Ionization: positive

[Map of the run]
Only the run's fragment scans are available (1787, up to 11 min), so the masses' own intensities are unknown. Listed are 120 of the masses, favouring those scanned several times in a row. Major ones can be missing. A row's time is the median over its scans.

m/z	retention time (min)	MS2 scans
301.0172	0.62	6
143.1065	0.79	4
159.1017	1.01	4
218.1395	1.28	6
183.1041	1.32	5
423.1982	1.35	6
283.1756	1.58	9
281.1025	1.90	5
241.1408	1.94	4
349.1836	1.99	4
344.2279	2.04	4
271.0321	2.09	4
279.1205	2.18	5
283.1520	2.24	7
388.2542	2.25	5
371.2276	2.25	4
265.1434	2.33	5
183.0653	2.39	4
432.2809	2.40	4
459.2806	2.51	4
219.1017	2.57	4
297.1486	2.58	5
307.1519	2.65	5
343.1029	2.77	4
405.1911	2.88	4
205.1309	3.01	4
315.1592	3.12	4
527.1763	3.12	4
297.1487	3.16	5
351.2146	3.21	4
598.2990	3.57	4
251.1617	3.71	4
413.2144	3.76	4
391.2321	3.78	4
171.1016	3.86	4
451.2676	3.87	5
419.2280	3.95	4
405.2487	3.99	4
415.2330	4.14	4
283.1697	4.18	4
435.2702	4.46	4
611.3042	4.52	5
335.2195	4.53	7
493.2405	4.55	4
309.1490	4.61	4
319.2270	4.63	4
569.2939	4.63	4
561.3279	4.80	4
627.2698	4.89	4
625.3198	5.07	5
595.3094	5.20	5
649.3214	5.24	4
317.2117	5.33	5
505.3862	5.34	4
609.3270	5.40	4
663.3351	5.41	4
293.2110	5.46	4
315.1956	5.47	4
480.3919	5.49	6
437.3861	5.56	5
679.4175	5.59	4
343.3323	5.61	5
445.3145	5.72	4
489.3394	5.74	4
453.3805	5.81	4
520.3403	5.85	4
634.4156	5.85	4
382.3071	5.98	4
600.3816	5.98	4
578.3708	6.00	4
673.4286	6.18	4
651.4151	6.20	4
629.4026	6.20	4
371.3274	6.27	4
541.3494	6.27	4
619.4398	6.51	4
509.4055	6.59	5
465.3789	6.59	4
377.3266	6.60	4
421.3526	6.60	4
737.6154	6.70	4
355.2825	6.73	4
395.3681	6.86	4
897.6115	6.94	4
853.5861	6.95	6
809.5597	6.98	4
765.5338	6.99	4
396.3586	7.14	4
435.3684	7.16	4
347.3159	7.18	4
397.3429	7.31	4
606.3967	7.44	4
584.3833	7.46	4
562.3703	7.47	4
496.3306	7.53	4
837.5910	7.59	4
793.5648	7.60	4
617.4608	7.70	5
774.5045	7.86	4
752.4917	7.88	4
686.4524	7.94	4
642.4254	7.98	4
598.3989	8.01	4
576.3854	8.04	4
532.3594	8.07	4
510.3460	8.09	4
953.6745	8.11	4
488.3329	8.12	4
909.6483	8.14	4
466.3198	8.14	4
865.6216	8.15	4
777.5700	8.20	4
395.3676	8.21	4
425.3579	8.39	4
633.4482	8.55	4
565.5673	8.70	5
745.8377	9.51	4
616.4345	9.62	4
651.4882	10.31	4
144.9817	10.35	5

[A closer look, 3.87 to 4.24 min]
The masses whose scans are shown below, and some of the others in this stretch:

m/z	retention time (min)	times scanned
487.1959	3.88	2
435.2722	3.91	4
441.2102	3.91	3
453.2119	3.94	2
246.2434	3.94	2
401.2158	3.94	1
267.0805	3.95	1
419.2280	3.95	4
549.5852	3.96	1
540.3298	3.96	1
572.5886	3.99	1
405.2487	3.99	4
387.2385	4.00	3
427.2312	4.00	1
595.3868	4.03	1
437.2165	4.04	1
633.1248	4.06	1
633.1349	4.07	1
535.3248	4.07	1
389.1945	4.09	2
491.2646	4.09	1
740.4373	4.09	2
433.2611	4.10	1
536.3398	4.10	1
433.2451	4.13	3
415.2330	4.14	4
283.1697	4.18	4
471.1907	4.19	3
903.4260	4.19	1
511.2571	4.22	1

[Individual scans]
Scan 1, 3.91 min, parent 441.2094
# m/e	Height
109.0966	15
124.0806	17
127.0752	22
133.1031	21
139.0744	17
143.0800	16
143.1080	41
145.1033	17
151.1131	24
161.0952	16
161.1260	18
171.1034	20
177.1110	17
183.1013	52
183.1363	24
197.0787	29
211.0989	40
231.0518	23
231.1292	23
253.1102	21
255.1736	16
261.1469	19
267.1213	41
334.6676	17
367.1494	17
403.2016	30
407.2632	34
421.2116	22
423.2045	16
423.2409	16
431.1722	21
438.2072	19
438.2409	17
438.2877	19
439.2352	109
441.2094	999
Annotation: The ion is C20H34NaO9+. This ion alone may not settle the call.

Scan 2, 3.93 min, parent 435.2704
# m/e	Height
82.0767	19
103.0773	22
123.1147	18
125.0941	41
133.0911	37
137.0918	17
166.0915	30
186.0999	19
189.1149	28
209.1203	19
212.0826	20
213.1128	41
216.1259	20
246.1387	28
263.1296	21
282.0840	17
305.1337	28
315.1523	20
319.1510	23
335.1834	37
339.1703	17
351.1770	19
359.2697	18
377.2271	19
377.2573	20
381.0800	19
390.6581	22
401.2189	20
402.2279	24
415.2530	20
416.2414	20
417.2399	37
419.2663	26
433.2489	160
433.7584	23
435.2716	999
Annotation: Tentative composition C23H40NaO6+. A better scan would help confirm this.

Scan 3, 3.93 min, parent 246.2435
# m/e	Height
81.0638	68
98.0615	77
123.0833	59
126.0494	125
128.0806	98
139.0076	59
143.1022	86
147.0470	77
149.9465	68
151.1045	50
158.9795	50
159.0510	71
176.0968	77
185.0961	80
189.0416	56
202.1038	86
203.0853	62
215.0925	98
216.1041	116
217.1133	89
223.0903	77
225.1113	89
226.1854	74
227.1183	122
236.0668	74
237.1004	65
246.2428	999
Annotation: The ion is C14H32NO2+. A better scan would help confirm this.

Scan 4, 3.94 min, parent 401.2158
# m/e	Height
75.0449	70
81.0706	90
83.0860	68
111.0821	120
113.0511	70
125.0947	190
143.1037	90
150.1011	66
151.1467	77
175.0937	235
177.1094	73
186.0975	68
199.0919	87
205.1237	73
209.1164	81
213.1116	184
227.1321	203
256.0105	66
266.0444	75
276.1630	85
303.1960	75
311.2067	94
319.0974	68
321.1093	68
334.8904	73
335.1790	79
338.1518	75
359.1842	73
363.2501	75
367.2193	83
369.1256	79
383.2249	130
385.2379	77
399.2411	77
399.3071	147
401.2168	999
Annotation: Tentative composition C20H33O8+. A better scan would help confirm this.

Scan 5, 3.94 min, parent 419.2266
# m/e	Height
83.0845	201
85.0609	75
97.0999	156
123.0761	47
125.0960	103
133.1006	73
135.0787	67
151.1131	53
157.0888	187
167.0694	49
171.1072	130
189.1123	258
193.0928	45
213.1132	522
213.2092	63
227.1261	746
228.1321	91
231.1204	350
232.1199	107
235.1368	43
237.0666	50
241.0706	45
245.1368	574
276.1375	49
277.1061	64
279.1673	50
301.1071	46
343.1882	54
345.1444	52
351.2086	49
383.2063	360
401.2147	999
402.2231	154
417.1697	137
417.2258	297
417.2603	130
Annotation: Tentative composition C21H31N4O5+. A better scan would help confirm this.
Peak formulas, by exact mass: 83.0845: C6H11+; 123.0761: C3H11N2O3+; 125.0960: C8H13O+; 133.1006: C10H13+; 157.0888: C11H11N+•; 167.0694: C9H11O3+; 193.0928: C5H13N4O4+; 213.1132: C12H13N4+; 227.1261: C10H17N3O3+•; 232.1199: C13H16N2O2+•; 276.1375: C19H18NO+; 277.1061: C15H17O5+; 301.1071: C17H17O5+; 345.1444: C18H21N2O5+; 383.2063: C21H27N4O3+

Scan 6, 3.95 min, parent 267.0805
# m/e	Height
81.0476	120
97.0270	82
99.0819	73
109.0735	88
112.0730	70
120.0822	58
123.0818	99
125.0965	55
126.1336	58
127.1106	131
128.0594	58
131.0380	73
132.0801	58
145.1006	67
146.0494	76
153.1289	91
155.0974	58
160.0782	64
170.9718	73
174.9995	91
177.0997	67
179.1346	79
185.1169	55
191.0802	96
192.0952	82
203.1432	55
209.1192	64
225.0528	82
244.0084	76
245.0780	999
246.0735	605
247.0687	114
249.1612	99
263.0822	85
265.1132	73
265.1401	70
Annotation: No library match. No formula scored well. Fragments with one fitting formula: 145.1006 C11H13+, 132.0801 C9H10N+, 125.0965 C8H13O+.

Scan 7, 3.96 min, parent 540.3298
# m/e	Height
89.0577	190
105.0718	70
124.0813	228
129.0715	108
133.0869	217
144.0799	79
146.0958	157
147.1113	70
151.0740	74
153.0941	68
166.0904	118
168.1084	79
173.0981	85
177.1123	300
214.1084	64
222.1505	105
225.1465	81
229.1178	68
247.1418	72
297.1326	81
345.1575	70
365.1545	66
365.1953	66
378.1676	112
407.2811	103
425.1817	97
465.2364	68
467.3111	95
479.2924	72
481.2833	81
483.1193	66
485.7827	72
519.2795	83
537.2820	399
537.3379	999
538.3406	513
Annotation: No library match. No formula scored well. Fragments with one fitting formula: 146.0958 C10H12N+, 144.0799 C10H10N+.

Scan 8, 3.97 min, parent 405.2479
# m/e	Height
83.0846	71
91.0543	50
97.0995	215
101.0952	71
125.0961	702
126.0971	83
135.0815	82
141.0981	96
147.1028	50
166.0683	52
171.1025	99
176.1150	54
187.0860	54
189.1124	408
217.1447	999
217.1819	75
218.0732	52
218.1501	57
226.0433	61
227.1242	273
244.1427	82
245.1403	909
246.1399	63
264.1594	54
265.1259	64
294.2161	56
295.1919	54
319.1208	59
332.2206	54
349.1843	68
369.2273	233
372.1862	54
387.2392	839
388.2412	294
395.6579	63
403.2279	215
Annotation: Tentative composition C20H37O8+. A better scan would help confirm this.

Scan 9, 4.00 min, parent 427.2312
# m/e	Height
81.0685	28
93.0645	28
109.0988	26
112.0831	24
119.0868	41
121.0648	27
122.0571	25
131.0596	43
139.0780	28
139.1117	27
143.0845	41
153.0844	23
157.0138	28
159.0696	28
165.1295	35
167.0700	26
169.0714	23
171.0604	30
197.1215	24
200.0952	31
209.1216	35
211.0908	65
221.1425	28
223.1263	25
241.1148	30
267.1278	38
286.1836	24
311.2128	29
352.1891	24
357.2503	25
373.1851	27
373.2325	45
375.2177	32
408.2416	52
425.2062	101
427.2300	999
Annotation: Tentative composition C20H36NaO8+. A better scan would help confirm this.

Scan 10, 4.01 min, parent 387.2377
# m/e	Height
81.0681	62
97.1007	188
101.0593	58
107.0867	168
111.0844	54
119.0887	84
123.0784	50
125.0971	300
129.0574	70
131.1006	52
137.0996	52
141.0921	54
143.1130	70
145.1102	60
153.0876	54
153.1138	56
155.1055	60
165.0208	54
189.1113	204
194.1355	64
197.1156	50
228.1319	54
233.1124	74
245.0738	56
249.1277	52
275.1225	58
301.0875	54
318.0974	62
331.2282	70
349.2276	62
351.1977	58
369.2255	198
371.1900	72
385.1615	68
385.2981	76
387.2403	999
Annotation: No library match. No formula scored well. Precursor loses H2O to 369.2255. Fragments with one fitting formula: 97.1007 C7H13+.

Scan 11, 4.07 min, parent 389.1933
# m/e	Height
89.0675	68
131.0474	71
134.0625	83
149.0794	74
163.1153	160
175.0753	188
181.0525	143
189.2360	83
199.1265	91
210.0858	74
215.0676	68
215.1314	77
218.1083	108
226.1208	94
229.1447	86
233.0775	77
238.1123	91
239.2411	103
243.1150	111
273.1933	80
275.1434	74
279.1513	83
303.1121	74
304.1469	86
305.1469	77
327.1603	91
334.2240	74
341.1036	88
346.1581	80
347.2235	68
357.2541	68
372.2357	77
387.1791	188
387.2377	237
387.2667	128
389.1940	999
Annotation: Tentative composition C20H30NaO6+.

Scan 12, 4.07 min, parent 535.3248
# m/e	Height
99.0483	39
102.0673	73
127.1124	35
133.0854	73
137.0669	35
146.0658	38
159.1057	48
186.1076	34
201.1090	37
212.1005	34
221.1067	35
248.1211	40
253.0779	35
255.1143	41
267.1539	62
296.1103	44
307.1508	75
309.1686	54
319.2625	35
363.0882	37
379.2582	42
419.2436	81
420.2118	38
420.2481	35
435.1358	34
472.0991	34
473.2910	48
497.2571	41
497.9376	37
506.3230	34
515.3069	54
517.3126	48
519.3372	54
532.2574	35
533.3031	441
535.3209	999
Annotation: Tentative composition C28H48NaO8+.

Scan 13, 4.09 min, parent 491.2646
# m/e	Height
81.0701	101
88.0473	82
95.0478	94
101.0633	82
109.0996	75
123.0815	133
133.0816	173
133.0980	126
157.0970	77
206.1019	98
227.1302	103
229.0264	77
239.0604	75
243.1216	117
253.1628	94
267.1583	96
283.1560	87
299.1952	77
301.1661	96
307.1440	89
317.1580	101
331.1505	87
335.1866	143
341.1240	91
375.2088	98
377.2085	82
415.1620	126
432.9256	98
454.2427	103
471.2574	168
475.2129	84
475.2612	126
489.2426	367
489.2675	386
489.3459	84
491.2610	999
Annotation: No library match. No formula scored well. Precursor loses HF to 471.2574. Fragments with one fitting formula: 157.0970 C7H13N2O2+, 81.0701 C6H9+.

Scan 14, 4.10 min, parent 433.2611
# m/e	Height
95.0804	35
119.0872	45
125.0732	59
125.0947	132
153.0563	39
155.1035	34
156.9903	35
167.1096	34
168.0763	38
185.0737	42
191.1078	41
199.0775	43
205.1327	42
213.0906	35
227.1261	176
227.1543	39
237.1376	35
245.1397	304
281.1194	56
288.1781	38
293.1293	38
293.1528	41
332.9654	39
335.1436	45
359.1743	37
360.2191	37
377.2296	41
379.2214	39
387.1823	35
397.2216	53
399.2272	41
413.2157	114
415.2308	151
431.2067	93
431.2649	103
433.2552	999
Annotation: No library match. No formula scored well. Fragments with one fitting formula: 168.0763 C7H10N3O2+.

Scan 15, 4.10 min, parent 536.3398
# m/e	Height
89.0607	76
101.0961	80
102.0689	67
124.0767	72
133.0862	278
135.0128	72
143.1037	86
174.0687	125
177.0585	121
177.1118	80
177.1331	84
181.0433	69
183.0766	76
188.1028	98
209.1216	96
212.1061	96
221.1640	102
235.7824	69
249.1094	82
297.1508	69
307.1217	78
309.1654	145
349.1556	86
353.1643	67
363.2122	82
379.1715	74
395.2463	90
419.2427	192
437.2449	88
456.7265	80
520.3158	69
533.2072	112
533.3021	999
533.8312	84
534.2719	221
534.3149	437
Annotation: Tentative composition C26H50NO10+. A better scan would help confirm this.

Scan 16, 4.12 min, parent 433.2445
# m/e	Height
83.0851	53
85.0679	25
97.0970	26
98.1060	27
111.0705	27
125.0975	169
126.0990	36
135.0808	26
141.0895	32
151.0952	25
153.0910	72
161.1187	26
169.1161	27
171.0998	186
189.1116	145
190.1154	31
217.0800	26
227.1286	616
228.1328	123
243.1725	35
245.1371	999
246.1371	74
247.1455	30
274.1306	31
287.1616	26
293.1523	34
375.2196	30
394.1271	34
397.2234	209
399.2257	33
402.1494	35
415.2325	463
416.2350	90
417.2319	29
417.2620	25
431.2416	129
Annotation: Tentative composition C21H37O9+. A better scan would help confirm this.
Peak formulas, by exact mass: 83.0851: C6H11+; 153.0910: C9H13O2+; 189.1116: C9H17O4+; 245.1371: C12H21O5+; 415.2325: C21H35O8+

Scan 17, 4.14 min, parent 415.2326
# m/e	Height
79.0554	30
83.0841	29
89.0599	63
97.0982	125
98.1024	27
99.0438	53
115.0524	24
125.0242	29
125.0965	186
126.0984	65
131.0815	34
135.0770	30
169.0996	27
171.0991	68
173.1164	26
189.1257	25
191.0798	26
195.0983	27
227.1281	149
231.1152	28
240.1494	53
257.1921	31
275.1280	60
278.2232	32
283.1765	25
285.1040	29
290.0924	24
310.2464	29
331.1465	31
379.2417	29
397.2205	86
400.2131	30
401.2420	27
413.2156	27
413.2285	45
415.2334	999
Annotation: Tentative composition C21H35O8+. A better scan would help confirm this.

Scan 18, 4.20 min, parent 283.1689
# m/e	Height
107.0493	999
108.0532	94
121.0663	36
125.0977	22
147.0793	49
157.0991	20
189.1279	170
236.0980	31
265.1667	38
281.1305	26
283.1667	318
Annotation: Likely formula C19H22O2 ([M+H]+, ion C19H23O2+). A better scan would help confirm this.
Peak formulas, by exact mass: 107.0493: C7H7O+; 147.0793: C10H11O+; 189.1279: C13H17O+; 283.1667: precursor

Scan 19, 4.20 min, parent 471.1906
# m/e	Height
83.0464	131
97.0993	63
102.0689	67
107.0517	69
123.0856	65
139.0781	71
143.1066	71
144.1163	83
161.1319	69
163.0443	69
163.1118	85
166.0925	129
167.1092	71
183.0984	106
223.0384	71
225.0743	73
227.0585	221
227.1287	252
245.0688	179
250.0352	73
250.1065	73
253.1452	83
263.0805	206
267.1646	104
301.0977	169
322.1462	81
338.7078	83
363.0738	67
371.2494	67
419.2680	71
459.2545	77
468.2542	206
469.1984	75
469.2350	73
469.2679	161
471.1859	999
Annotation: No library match. No formula scored well. Fragments with one fitting formula: 163.1118 C11H15O+, 161.1319 C12H17+, 143.1066 C8H15O2+.

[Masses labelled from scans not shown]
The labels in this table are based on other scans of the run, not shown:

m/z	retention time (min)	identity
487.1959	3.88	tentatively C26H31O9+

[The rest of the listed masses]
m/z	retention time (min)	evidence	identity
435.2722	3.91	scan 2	tentatively C23H40NaO6+
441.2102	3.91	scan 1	probably C20H34NaO9+
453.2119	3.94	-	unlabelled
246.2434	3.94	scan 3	probably C14H32NO2+
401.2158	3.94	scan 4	tentatively C20H33O8+
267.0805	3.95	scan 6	unlabelled
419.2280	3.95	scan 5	tentatively C21H31N4O5+
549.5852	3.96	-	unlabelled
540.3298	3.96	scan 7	unlabelled
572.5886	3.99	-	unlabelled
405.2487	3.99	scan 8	tentatively C20H37O8+
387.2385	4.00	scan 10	unlabelled
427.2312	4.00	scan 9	tentatively C20H36NaO8+
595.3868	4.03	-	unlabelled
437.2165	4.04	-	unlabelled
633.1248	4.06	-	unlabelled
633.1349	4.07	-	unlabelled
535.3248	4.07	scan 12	tentatively C28H48NaO8+
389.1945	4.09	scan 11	tentatively C20H30NaO6+
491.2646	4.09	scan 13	unlabelled
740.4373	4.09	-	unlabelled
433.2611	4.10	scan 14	unlabelled
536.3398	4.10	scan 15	tentatively C26H50NO10+
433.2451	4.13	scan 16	tentatively C21H37O9+
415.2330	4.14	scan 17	tentatively C21H35O8+
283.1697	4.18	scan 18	probably C19H22O2 [M+H]+
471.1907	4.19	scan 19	unlabelled
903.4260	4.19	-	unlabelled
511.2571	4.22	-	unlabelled